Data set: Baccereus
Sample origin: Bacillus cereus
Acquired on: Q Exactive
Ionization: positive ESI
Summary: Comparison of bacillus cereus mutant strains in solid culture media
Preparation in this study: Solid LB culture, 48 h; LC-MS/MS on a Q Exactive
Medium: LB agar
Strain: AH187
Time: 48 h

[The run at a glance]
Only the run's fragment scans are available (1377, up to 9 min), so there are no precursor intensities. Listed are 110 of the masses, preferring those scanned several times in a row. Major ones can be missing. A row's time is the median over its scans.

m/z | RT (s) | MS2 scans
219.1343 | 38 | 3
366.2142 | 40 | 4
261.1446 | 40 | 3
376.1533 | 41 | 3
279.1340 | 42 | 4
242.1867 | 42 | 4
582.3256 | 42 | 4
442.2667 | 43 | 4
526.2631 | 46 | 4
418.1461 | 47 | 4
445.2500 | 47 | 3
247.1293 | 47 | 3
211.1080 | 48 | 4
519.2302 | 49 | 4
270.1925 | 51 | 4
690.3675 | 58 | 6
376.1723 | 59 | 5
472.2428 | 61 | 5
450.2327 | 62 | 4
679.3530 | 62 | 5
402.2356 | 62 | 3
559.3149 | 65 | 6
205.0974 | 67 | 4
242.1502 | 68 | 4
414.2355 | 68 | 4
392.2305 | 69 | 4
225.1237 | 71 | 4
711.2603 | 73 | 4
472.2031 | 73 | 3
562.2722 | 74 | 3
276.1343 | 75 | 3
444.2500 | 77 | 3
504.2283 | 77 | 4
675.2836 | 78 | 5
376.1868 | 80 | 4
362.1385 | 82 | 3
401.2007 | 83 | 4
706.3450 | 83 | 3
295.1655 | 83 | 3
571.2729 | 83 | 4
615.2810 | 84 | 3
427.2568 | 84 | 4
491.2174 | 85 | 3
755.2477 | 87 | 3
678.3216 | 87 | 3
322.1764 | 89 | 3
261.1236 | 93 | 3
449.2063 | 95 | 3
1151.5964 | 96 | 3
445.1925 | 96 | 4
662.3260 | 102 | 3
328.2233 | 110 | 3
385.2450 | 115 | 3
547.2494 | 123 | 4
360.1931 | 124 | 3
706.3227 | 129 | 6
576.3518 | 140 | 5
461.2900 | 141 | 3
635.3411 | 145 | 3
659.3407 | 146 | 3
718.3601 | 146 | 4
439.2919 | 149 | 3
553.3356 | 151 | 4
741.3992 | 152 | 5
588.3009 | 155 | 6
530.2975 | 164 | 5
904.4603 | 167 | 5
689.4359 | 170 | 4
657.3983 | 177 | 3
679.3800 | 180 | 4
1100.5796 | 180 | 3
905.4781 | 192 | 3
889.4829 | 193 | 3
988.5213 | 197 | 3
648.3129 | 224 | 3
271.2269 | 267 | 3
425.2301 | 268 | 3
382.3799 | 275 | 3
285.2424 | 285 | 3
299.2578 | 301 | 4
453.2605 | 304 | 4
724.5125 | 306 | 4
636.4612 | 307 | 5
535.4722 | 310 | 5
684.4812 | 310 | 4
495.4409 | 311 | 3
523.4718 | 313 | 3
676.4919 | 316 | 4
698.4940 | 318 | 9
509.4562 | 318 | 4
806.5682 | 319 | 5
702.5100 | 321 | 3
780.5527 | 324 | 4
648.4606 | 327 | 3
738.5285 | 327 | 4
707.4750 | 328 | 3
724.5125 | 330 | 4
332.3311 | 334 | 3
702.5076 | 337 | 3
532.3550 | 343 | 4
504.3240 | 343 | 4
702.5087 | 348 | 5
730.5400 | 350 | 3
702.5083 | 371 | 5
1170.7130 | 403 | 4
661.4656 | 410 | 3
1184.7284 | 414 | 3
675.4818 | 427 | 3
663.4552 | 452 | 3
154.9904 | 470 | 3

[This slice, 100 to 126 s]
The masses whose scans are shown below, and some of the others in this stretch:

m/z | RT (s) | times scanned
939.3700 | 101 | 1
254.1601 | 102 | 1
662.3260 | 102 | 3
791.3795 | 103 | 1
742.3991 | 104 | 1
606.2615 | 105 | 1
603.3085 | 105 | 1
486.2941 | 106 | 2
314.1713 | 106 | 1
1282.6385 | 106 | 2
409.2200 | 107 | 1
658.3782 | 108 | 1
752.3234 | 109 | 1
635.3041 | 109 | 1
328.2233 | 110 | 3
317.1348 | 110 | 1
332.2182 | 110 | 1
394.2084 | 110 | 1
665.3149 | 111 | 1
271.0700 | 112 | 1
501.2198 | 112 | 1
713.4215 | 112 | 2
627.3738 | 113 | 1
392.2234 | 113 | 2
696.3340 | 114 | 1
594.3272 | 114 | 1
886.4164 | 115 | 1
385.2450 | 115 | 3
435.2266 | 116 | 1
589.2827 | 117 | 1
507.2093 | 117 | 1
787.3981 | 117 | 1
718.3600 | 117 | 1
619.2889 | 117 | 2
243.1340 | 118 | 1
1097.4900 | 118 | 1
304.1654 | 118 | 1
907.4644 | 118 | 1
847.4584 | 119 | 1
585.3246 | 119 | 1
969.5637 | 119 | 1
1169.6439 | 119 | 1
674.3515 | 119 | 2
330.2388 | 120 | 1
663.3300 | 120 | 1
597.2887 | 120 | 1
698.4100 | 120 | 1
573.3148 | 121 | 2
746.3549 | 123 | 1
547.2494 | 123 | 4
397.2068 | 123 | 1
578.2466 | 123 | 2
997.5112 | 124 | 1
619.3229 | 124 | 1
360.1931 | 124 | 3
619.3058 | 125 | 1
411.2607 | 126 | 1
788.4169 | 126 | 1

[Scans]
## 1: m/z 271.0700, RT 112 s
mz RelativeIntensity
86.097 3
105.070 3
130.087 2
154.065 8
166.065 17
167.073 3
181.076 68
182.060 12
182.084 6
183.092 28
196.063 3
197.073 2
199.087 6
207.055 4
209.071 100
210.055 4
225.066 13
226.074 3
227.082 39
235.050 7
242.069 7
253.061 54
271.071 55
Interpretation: C14H11N2O4+; most likely C14H10N2O4 as [M+H]+. No structure assigned.
Structure candidates for C14H10N2O4 [M+H]+, most likely first: 5,10-dihydrophenazine-2,7-dicarboxylic acid, O=C(O)c1ccc2c(c1)Nc1ccc(C(=O)O)cc1N2 18% | 5,5a-dihydrophenazine-1,6-dicarboxylic acid, O=C(O)C1=CC=CC2=Nc3c(cccc3C(=O)O)NC12 12% | 10H-phenazine-1,5-dicarboxylic acid, O=C(O)c1cccc2c1Nc1ccccc1N2C(=O)O 6% | 1,10-phenanthroline-1,10-dicarboxylic acid, O=C(O)N1C=CC=c2ccc3c(c21)N(C(=O)O)C=CC=3 3% | none of these 61%
Peaks: m/z 271.071 precursor | m/z 253.061 C14H9N2O3+ (H2O lost) | m/z 227.082 C13H11N2O2+ (CO2 lost) | m/z 225.066 C13H9N2O2+ (CH2O2 lost) | m/z 210.055 C13H8NO2+ (CH3NO2 lost) | m/z 209.071 C13H9N2O+ (CH2O3 lost) | m/z 199.087 C12H11N2O+ (C2O3 lost) | m/z 183.092 C12H11N2+ (C2O4 lost) | m/z 182.060 C12H8NO+ (C2H3NO3 lost) | m/z 181.076 C12H9N2+ (C2H2O4 lost) | m/z 166.065 C12H8N+ | m/z 154.065 C11H8N+

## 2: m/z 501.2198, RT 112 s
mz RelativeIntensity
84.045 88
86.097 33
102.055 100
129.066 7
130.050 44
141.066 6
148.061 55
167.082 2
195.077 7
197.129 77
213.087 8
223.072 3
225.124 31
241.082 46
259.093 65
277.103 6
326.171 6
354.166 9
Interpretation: C21H33N4O10+; most likely C21H32N4O10 as [M+H]+. No structure assigned.
Structure candidates for C21H32N4O10 [M+H]+, most likely first: CC(C)CC(NC(=O)C1CCC(=O)N1)C(=O)NC(CCC(=O)O)C(=O)NC(CCC(=O)O)C(=O)O (in silico) 13% | CCC(C)C(NC(=O)C1CCC(=O)N1)C(=O)NC(CCC(=O)O)C(=O)NC(CCC(=O)O)C(=O)O (in silico) 5% | none of these 82%
Peaks: m/z 354.166 C16H24N3O6+ | m/z 326.171 C15H24N3O5+ | m/z 277.103 C10H17N2O7+ | m/z 259.093 C10H15N2O6+ | m/z 241.082 C10H13N2O5+ | m/z 225.124 C11H17N2O3+ | m/z 213.087 C9H13N2O4+ | m/z 197.129 C10H17N2O2+ | m/z 195.077 C9H11N2O3+ | m/z 148.061 C5H10NO4+ | m/z 141.066 C6H9N2O2+ | m/z 130.050 C5H8NO3+ | m/z 129.066 C5H9N2O2+ | m/z 102.055 C4H8NO2+ | m/z 86.097 C5H12N+ | m/z 84.045 C4H6NO+

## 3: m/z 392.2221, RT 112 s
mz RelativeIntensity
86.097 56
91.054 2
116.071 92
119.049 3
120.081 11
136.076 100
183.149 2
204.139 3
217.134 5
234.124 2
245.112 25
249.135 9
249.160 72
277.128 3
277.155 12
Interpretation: Formula candidates: C17H34N3O5S+ 0.35. Fragments with one fitting formula: 136.076 C8H10NO+, 120.081 C8H10N+, 116.071 C5H10NO2+, 86.097 C5H12N+.

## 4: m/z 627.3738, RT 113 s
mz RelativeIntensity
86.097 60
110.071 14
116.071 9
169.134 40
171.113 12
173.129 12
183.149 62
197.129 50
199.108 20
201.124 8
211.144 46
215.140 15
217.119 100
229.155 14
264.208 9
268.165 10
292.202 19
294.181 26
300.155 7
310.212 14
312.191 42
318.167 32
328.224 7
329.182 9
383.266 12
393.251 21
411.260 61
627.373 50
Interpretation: Tentatively CCC(C)C(NC(=O)C1CCCN1C(=O)C(N)C(C)C)C(=O)NC(C(=O)N1CCCC1C(=O)NC(C(=O)O)C(C)O)C(C)O or a related isomer (C29H50N6O9, [M+H]+). Class: Polypeptides.
Structure candidates for C29H50N6O9 [M+H]+, most likely first: CCC(C)C(NC(=O)C1CCCN1C(=O)C(N)C(C)C)C(=O)NC(C(=O)N1CCCC1C(=O)NC(C(=O)O)C(C)O)C(C)O 26% | CC(C)CC(NC(=O)C1CCCN1C(=O)C(N)C(C)C)C(=O)NC(C(=O)N1CCCC1C(=O)NC(C(=O)O)C(C)O)C(C)O (in silico) 6% | none of these 68%
Peaks: m/z 627.373 precursor | m/z 393.251 C20H33N4O4+ | m/z 383.266 C19H35N4O4+ | m/z 328.224 C16H30N3O4+ | m/z 318.167 C13H24N3O6+ | m/z 312.191 C15H26N3O4+ | m/z 310.212 C16H28N3O3+ | m/z 300.155 C13H22N3O5+ | m/z 294.181 C15H24N3O3+ | m/z 292.202 C16H26N3O2+ | m/z 268.165 C13H22N3O3+ | m/z 264.208 C15H26N3O+ | m/z 229.155 C11H21N2O3+ | m/z 217.119 C9H17N2O4+ | m/z 215.140 C10H19N2O3+ | m/z 211.144 C11H19N2O2+ | m/z 201.124 C9H17N2O3+ | m/z 199.108 C9H15N2O3+ | m/z 197.129 C10H17N2O2+ | m/z 183.149 C10H19N2O+ | m/z 173.129 C8H17N2O2+ | m/z 171.113 C8H15N2O2+ | m/z 169.134 C9H17N2O+ | m/z 116.071 C5H10NO2+ | m/z 110.071 C5H8N3+ | m/z 86.097 C5H12N+

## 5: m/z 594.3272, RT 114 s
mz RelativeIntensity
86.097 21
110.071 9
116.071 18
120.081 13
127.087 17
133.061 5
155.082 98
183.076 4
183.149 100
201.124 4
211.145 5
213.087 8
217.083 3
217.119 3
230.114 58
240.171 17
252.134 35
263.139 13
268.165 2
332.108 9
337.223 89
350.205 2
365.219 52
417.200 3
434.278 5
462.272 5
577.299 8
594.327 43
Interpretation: Best ion formula, uncertain: C27H44N7O8+. This scan alone may not settle the call.
Structure candidates for C27H43N7O8 [M+H]+, most likely first: CCC(C)C(NC(=O)C1CCCN1C(=O)CNC(=O)C1CCCN1)C(=O)N1CCCC1C(=O)NC(CC(N)=O)C(=O)O 42% | none of these 58%
Peaks: m/z 594.327 precursor | m/z 577.299 C27H41N6O8+ (NH3 lost) | m/z 462.272 C23H36N5O5+ | m/z 332.108 C12H18N3O8+ | m/z 263.139 C14H19N2O3+ | m/z 252.134 C12H18N3O3+ | m/z 240.171 C12H22N3O2+ | m/z 230.114 C9H16N3O4+ | m/z 213.087 C9H13N2O4+ | m/z 211.145 C11H19N2O2+ | m/z 201.124 C9H17N2O3+ | m/z 183.149 C10H19N2O+ | m/z 183.076 C8H11N2O3+ | m/z 155.082 C7H11N2O2+ | m/z 133.061 C4H9N2O3+ | m/z 127.087 C6H11N2O+ | m/z 120.081 C8H10N+ | m/z 116.071 C5H10NO2+ | m/z 110.071 C5H8N3+ | m/z 86.097 C5H12N+

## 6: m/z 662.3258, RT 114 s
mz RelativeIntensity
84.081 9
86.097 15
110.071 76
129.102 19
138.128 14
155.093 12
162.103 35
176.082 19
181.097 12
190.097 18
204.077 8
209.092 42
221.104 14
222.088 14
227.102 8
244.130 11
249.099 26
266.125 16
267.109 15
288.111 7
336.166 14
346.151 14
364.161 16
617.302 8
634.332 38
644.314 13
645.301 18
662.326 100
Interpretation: C29H44N9O9+; most likely C29H43N9O9 as [M+H]+. No structure assigned.
Peaks: m/z 662.326 precursor | m/z 645.301 C29H41N8O9+ (NH3 lost) | m/z 644.314 C29H42N9O8+ (H2O lost) | m/z 634.332 C28H44N9O8+ (CO lost) | m/z 617.302 C28H41N8O8+ (CH3NO lost) | m/z 266.125 C11H16N5O3+ | m/z 249.099 C11H13N4O3+ | m/z 227.102 C10H15N2O4+ | m/z 222.088 C10H12N3O3+ | m/z 221.104 C10H13N4O2+ | m/z 209.092 C10H13N2O3+ | m/z 204.077 C10H10N3O2+ | m/z 190.097 C10H12N3O+ | m/z 181.097 C9H13N2O2+ | m/z 176.082 C9H10N3O+ | m/z 162.103 C9H12N3+ | m/z 155.093 C6H11N4O+ | m/z 138.128 C9H16N+ | m/z 129.102 C6H13N2O+ | m/z 110.071 C5H8N3+ | m/z 86.097 C5H12N+ | m/z 84.081 C5H10N+

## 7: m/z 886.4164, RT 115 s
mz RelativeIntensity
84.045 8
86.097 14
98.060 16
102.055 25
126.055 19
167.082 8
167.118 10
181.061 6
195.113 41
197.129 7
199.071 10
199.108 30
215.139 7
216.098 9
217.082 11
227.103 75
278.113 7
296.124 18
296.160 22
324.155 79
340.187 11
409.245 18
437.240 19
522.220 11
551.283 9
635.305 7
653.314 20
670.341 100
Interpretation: Fragments with one fitting formula: 167.118 C9H15N2O+, 167.082 C8H11N2O2+, 126.055 C6H8NO2+, 102.055 C4H8NO2+, 98.060 C5H8NO+, 86.097 C5H12N+, 84.045 C4H6NO+.

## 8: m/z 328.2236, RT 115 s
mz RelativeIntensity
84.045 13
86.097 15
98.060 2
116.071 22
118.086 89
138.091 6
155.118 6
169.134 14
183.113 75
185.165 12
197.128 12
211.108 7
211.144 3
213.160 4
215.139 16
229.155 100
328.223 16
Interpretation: C16H30N3O4+; most likely C16H29N3O4 as [M+H]+. No structure assigned.
Structure candidates for C16H29N3O4 [M+H]+, most likely first: CCC(C)C(NC(=O)C1CCCN1C(=O)C(N)C(C)C)C(=O)O 29% | Diprotin B, CC(C)CC(NC(=O)C1CCCN1C(=O)C(N)C(C)C)C(=O)O 26% | Ile-Pro-Val, CCC(C)C(N)C(=O)N1CCCC1C(=O)NC(C(=O)O)C(C)C 5% | none of these 40%
Peaks: m/z 328.223 precursor | m/z 229.155 C11H21N2O3+ (C5H9NO lost) | m/z 215.139 C10H19N2O3+ | m/z 213.160 C11H21N2O2+ | m/z 211.108 C10H15N2O3+ | m/z 197.128 C10H17N2O2+ | m/z 185.165 C10H21N2O+ | m/z 183.113 C9H15N2O2+ | m/z 169.134 C9H17N2O+ | m/z 155.118 C8H15N2O+ | m/z 138.091 C8H12NO+ | m/z 118.086 C5H12NO2+ | m/z 116.071 C5H10NO2+ | m/z 86.097 C5H12N+ | m/z 84.045 C4H6NO+

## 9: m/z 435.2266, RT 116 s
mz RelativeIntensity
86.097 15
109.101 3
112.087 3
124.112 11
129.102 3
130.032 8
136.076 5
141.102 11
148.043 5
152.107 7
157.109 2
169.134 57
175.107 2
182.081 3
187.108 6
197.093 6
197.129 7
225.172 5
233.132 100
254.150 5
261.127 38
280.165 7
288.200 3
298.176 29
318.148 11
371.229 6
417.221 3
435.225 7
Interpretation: C18H35N4O6S+; most likely C18H34N4O6S as [M+H]+. No structure assigned.
Peaks: m/z 435.225 precursor | m/z 371.229 C17H31N4O5+ (CH4OS lost) | m/z 318.148 C13H24N3O4S+ | m/z 298.176 C14H24N3O4+ | m/z 280.165 C14H22N3O3+ | m/z 261.127 C11H21N2O3S+ | m/z 254.150 C12H20N3O3+ | m/z 225.172 C11H21N4O+ | m/z 197.129 C10H17N2O2+ | m/z 197.093 C9H13N2O3+ | m/z 187.108 C8H15N2O3+ | m/z 169.134 C9H17N2O+ | m/z 152.107 C9H14NO+ | m/z 148.043 C5H10NO2S+ | m/z 141.102 C7H13N2O+ | m/z 136.076 C8H10NO+ | m/z 130.032 C5H8NOS+ | m/z 124.112 C8H14N+ | m/z 86.097 C5H12N+

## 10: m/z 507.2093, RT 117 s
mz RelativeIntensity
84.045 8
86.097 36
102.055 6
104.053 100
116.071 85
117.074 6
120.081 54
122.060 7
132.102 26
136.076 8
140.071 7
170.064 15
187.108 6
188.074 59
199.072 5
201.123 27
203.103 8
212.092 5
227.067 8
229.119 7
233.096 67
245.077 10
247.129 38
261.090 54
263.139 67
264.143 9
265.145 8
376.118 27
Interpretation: Best ion formula, uncertain: C20H35N4O9S+.
Peaks: m/z 376.118 C14H22N3O7S+ | m/z 263.139 C14H19N2O3+ | m/z 247.129 C10H19N2O5+ | m/z 245.077 C9H13N2O6+ | m/z 229.119 C10H17N2O4+ | m/z 227.067 C9H11N2O5+ | m/z 212.092 C10H14NO4+ | m/z 203.103 C8H15N2O4+ | m/z 201.123 C9H17N2O3+ | m/z 199.072 C8H11N2O4+ | m/z 188.074 C8H14NO2S+ | m/z 187.108 C8H15N2O3+ | m/z 170.064 C8H12NOS+ | m/z 140.071 C7H10NO2+ | m/z 136.076 C8H10NO+ | m/z 132.102 C6H14NO2+ | m/z 122.060 C7H8NO+ | m/z 120.081 C8H10N+ | m/z 116.071 C5H10NO2+ | m/z 104.053 C4H10NS+ | m/z 102.055 C4H8NO2+ | m/z 86.097 C5H12N+ | m/z 84.045 C4H6NO+

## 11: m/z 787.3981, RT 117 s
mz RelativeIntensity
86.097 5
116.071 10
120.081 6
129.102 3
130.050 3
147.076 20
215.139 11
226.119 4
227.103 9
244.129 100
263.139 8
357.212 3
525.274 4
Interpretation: Fragments with one fitting formula: 147.076 C5H11N2O3+, 120.081 C8H10N+, 116.071 C5H10NO2+.

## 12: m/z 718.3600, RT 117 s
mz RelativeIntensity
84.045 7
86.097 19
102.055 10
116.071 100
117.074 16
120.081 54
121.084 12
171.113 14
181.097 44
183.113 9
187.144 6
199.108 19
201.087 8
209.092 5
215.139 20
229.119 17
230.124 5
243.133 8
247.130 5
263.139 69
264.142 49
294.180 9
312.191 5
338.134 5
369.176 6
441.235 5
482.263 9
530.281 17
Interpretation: C30H52N7O13+; most likely C30H51N7O13 as [M+H]+. No structure assigned. This scan alone may not settle the call.
Peaks: m/z 338.134 C15H20N3O6+ | m/z 264.142 C7H18N7O4+ | m/z 263.139 C14H19N2O3+ | m/z 243.133 C11H19N2O4+ | m/z 229.119 C10H17N2O4+ | m/z 215.139 C10H19N2O3+ | m/z 209.092 C10H13N2O3+ | m/z 201.087 C8H13N2O4+ | m/z 199.108 C9H15N2O3+ | m/z 187.144 C9H19N2O2+ | m/z 183.113 C9H15N2O2+ | m/z 181.097 C9H13N2O2+ | m/z 171.113 C8H15N2O2+ | m/z 120.081 C8H10N+ | m/z 116.071 C5H10NO2+ | m/z 102.055 C4H8NO2+ | m/z 86.097 C5H12N+ | m/z 84.045 C4H6NO+

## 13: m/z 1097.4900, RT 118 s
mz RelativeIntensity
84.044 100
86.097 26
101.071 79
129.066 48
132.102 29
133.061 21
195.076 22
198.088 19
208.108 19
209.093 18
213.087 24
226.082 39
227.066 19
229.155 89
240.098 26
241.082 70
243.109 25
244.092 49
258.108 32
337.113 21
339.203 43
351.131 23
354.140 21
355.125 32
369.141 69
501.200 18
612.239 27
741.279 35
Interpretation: Fragments with one fitting formula: 132.102 C6H14NO2+, 129.066 C5H9N2O2+, 101.071 C4H9N2O+, 86.097 C5H12N+, 84.044 C4H6NO+.

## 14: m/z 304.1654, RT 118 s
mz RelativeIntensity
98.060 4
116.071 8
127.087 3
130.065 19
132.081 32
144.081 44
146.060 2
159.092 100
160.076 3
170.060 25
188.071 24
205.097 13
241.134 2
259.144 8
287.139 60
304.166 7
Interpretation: Likely tryptophylvaline, CC(C)C(NC(=O)C(N)Cc1c[nH]c2ccccc12)C(=O)O or a close isomer (C16H21N3O3, [M+H]+). Class: Carboxylic acids and derivatives.
Peaks: m/z 304.166 precursor | m/z 287.139 C16H19N2O3+ (NH3 lost) | m/z 259.144 C15H19N2O2+ (CH3NO lost) | m/z 205.097 C11H13N2O2+ (C5H9NO lost) | m/z 188.071 C11H10NO2+ | m/z 170.060 C11H8NO+ | m/z 159.092 C10H11N2+ | m/z 144.081 C10H10N+ | m/z 132.081 C9H10N+ | m/z 130.065 C9H8N+ | m/z 116.071 C5H10NO2+

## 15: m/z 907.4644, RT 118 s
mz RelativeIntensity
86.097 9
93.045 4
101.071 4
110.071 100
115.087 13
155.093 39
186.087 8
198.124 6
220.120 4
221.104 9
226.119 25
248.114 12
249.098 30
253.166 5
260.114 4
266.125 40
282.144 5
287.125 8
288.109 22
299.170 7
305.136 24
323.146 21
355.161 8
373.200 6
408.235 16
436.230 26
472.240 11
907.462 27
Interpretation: Best ion formula, uncertain: C39H63N12O13+. Class: Polypeptides.
Peaks: m/z 907.462 precursor | m/z 373.200 C22H29O5+ | m/z 282.144 C13H20N3O4+ | m/z 260.114 C12H14N5O2+ | m/z 253.166 C12H21N4O2+ | m/z 226.119 C10H16N3O3+ | m/z 221.104 C10H13N4O2+ | m/z 220.120 C10H14N5O+ | m/z 198.124 C9H16N3O2+ | m/z 186.087 C7H12N3O3+ | m/z 155.093 C6H11N4O+ | m/z 115.087 C5H11N2O+ | m/z 110.071 C5H8N3+ | m/z 101.071 C4H9N2O+ | m/z 93.045 C5H5N2+ | m/z 86.097 C5H12N+

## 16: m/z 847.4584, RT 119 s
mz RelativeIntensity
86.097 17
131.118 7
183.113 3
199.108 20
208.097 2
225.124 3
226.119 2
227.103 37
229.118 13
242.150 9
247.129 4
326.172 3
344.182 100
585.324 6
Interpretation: Fragments with one fitting formula: 131.118 C6H15N2O+, 86.097 C5H12N+.

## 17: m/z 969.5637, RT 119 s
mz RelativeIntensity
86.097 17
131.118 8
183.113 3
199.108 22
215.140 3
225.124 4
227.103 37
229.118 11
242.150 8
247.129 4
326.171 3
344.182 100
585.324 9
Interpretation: Fragments with one fitting formula: 131.118 C6H15N2O+, 86.097 C5H12N+.

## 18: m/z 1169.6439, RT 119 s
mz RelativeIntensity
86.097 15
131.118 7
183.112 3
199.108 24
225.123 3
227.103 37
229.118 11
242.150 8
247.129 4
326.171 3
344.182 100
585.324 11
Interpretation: Best ion formula, uncertain: C52H89N12O18+.
Peaks: m/z 242.150 C11H20N3O3+ | m/z 229.118 C10H17N2O4+ | m/z 227.103 C10H15N2O4+ | m/z 199.108 C9H15N2O3+ | m/z 131.118 C6H15N2O+ | m/z 86.097 C5H12N+

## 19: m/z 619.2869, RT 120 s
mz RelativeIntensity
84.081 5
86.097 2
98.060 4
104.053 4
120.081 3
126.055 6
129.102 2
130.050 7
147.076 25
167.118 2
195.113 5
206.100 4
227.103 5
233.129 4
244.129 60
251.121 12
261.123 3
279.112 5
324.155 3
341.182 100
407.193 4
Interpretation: Fragments with one fitting formula: 147.076 C5H11N2O3+, 130.050 C5H8NO3+, 126.055 C6H8NO2+.

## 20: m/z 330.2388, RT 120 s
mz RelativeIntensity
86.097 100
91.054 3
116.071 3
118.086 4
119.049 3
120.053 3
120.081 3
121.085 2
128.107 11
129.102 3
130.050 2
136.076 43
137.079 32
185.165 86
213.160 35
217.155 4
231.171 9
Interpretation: Tentatively Ile-Val-Val, CCC(C)C(N)C(=O)NC(C(=O)NC(C(=O)O)C(C)C)C(C)C or a related isomer (C16H31N3O4, [M+H]+).
Structure candidates for C16H31N3O4 [M+H]+, most likely first: Ile-Val-Val, CCC(C)C(N)C(=O)NC(C(=O)NC(C(=O)O)C(C)C)C(C)C 17% | Leu-Val-Val, CC(C)CC(N)C(=O)NC(C(=O)NC(C(=O)O)C(C)C)C(C)C 9% | Val-Leu-Val, CC(C)CC(NC(=O)C(N)C(C)C)C(=O)NC(C(=O)O)C(C)C 3% | none of these 71%
Peaks: m/z 231.171 C11H23N2O3+ (C5H9NO lost) | m/z 217.155 C10H21N2O3+ | m/z 213.160 C11H21N2O2+ | m/z 185.165 C10H21N2O+ | m/z 136.076 C8H10NO+ | m/z 128.107 C7H14NO+ | m/z 118.086 C5H12NO2+ | m/z 86.097 C5H12N+

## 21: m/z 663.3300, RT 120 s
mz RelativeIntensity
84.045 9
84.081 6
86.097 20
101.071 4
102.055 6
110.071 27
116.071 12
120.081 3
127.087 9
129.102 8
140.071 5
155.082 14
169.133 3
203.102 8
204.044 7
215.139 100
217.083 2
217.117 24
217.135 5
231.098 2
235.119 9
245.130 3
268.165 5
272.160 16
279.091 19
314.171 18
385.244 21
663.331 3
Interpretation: Fragments with one fitting formula: 155.082 C7H11N2O2+, 140.071 C7H10NO2+, 129.102 C6H13N2O+, 127.087 C6H11N2O+, 116.071 C5H10NO2+, 110.071 C5H8N3+, 102.055 C4H8NO2+, 86.097 C5H12N+, 84.081 C5H10N+, 84.045 C4H6NO+.

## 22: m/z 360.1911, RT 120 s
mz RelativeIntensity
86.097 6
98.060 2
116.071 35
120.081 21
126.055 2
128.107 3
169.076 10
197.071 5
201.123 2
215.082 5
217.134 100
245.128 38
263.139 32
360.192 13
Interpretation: Likely Pro-Phe-Pro, O=C(NC(Cc1ccccc1)C(=O)N1CCCC1C(=O)O)C1CCCN1 or a close isomer (C19H25N3O4, [M+H]+). Class: Polypeptides.
Peaks: m/z 360.192 precursor | m/z 263.139 C14H19N2O3+ (C5H7NO lost) | m/z 245.128 C14H17N2O2+ | m/z 217.134 C13H17N2O+ | m/z 215.082 C12H11N2O2+ | m/z 197.071 C12H9N2O+ | m/z 169.076 C11H9N2+ | m/z 120.081 C8H10N+ | m/z 116.071 C5H10NO2+ | m/z 86.097 C5H12N+

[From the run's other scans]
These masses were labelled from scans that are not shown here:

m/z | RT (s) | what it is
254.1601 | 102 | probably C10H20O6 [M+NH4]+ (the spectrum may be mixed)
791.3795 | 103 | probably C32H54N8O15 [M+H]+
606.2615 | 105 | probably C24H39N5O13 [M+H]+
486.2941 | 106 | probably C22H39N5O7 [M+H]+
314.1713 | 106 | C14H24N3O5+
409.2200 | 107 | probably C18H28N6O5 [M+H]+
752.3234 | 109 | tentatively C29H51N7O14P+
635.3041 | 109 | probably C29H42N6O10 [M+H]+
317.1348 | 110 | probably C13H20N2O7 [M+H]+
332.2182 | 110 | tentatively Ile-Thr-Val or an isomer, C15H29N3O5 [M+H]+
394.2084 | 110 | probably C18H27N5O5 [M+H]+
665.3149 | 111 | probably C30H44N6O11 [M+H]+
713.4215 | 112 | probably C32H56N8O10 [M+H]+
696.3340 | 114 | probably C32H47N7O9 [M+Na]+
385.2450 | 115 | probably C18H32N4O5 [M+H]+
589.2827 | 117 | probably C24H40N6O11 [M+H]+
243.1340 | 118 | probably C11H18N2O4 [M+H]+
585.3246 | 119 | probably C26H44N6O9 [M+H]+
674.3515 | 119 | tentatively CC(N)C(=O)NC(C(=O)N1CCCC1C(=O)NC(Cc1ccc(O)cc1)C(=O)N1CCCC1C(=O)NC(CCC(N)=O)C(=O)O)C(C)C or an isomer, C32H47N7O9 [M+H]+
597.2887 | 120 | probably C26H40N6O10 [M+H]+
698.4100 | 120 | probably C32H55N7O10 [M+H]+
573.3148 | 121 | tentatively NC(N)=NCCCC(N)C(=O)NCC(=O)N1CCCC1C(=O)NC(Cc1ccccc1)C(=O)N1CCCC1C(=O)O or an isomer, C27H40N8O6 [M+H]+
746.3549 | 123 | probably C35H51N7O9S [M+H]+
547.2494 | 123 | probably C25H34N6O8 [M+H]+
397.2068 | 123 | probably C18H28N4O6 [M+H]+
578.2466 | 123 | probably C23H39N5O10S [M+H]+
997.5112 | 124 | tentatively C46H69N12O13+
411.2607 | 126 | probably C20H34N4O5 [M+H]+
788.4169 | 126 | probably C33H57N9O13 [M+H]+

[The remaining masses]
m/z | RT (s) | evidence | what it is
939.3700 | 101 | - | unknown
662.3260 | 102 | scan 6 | probably C29H43N9O9 [M+H]+
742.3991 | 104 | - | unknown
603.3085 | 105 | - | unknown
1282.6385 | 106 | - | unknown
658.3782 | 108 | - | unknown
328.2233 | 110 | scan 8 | probably C16H29N3O4 [M+H]+
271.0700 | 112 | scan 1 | probably C14H10N2O4 [M+H]+
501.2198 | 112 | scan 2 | probably C21H32N4O10 [M+H]+
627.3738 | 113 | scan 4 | tentatively CCC(C)C(NC(=O)C1CCCN1C(=O)C(N)C(C)C)C(=O)NC(C(=O)N1CCCC1C(=O)NC(C(=O)O)C(C)O)C(C)O or an isomer, C29H50N6O9 [M+H]+
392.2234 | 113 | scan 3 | unknown
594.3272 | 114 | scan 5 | tentatively C27H44N7O8+
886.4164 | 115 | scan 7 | unknown
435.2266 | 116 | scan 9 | probably C18H34N4O6S [M+H]+
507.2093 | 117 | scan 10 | tentatively C20H35N4O9S+
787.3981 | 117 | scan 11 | unknown
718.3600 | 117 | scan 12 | probably C30H51N7O13 [M+H]+
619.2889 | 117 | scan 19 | unknown
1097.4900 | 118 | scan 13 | unknown
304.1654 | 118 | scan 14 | likely tryptophylvaline or an isomer, C16H21N3O3 [M+H]+
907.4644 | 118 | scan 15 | tentatively C39H63N12O13+
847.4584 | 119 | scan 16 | unknown
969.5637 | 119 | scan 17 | unknown
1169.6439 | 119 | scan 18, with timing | probably [2M+H]+ of the molecule that gives 585.3246 (C26H44N6O9)
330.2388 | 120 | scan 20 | tentatively Ile-Val-Val or an isomer, C16H31N3O4 [M+H]+
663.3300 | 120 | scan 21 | unknown
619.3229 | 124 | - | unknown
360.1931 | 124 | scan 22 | likely Pro-Phe-Pro or an isomer, C19H25N3O4 [M+H]+
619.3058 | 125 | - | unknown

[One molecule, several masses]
- At 119 s, 2 masses probably come from one molecule, C26H44N6O9: 585.3246 [M+H]+ and 1169.6439 [2M+H]+.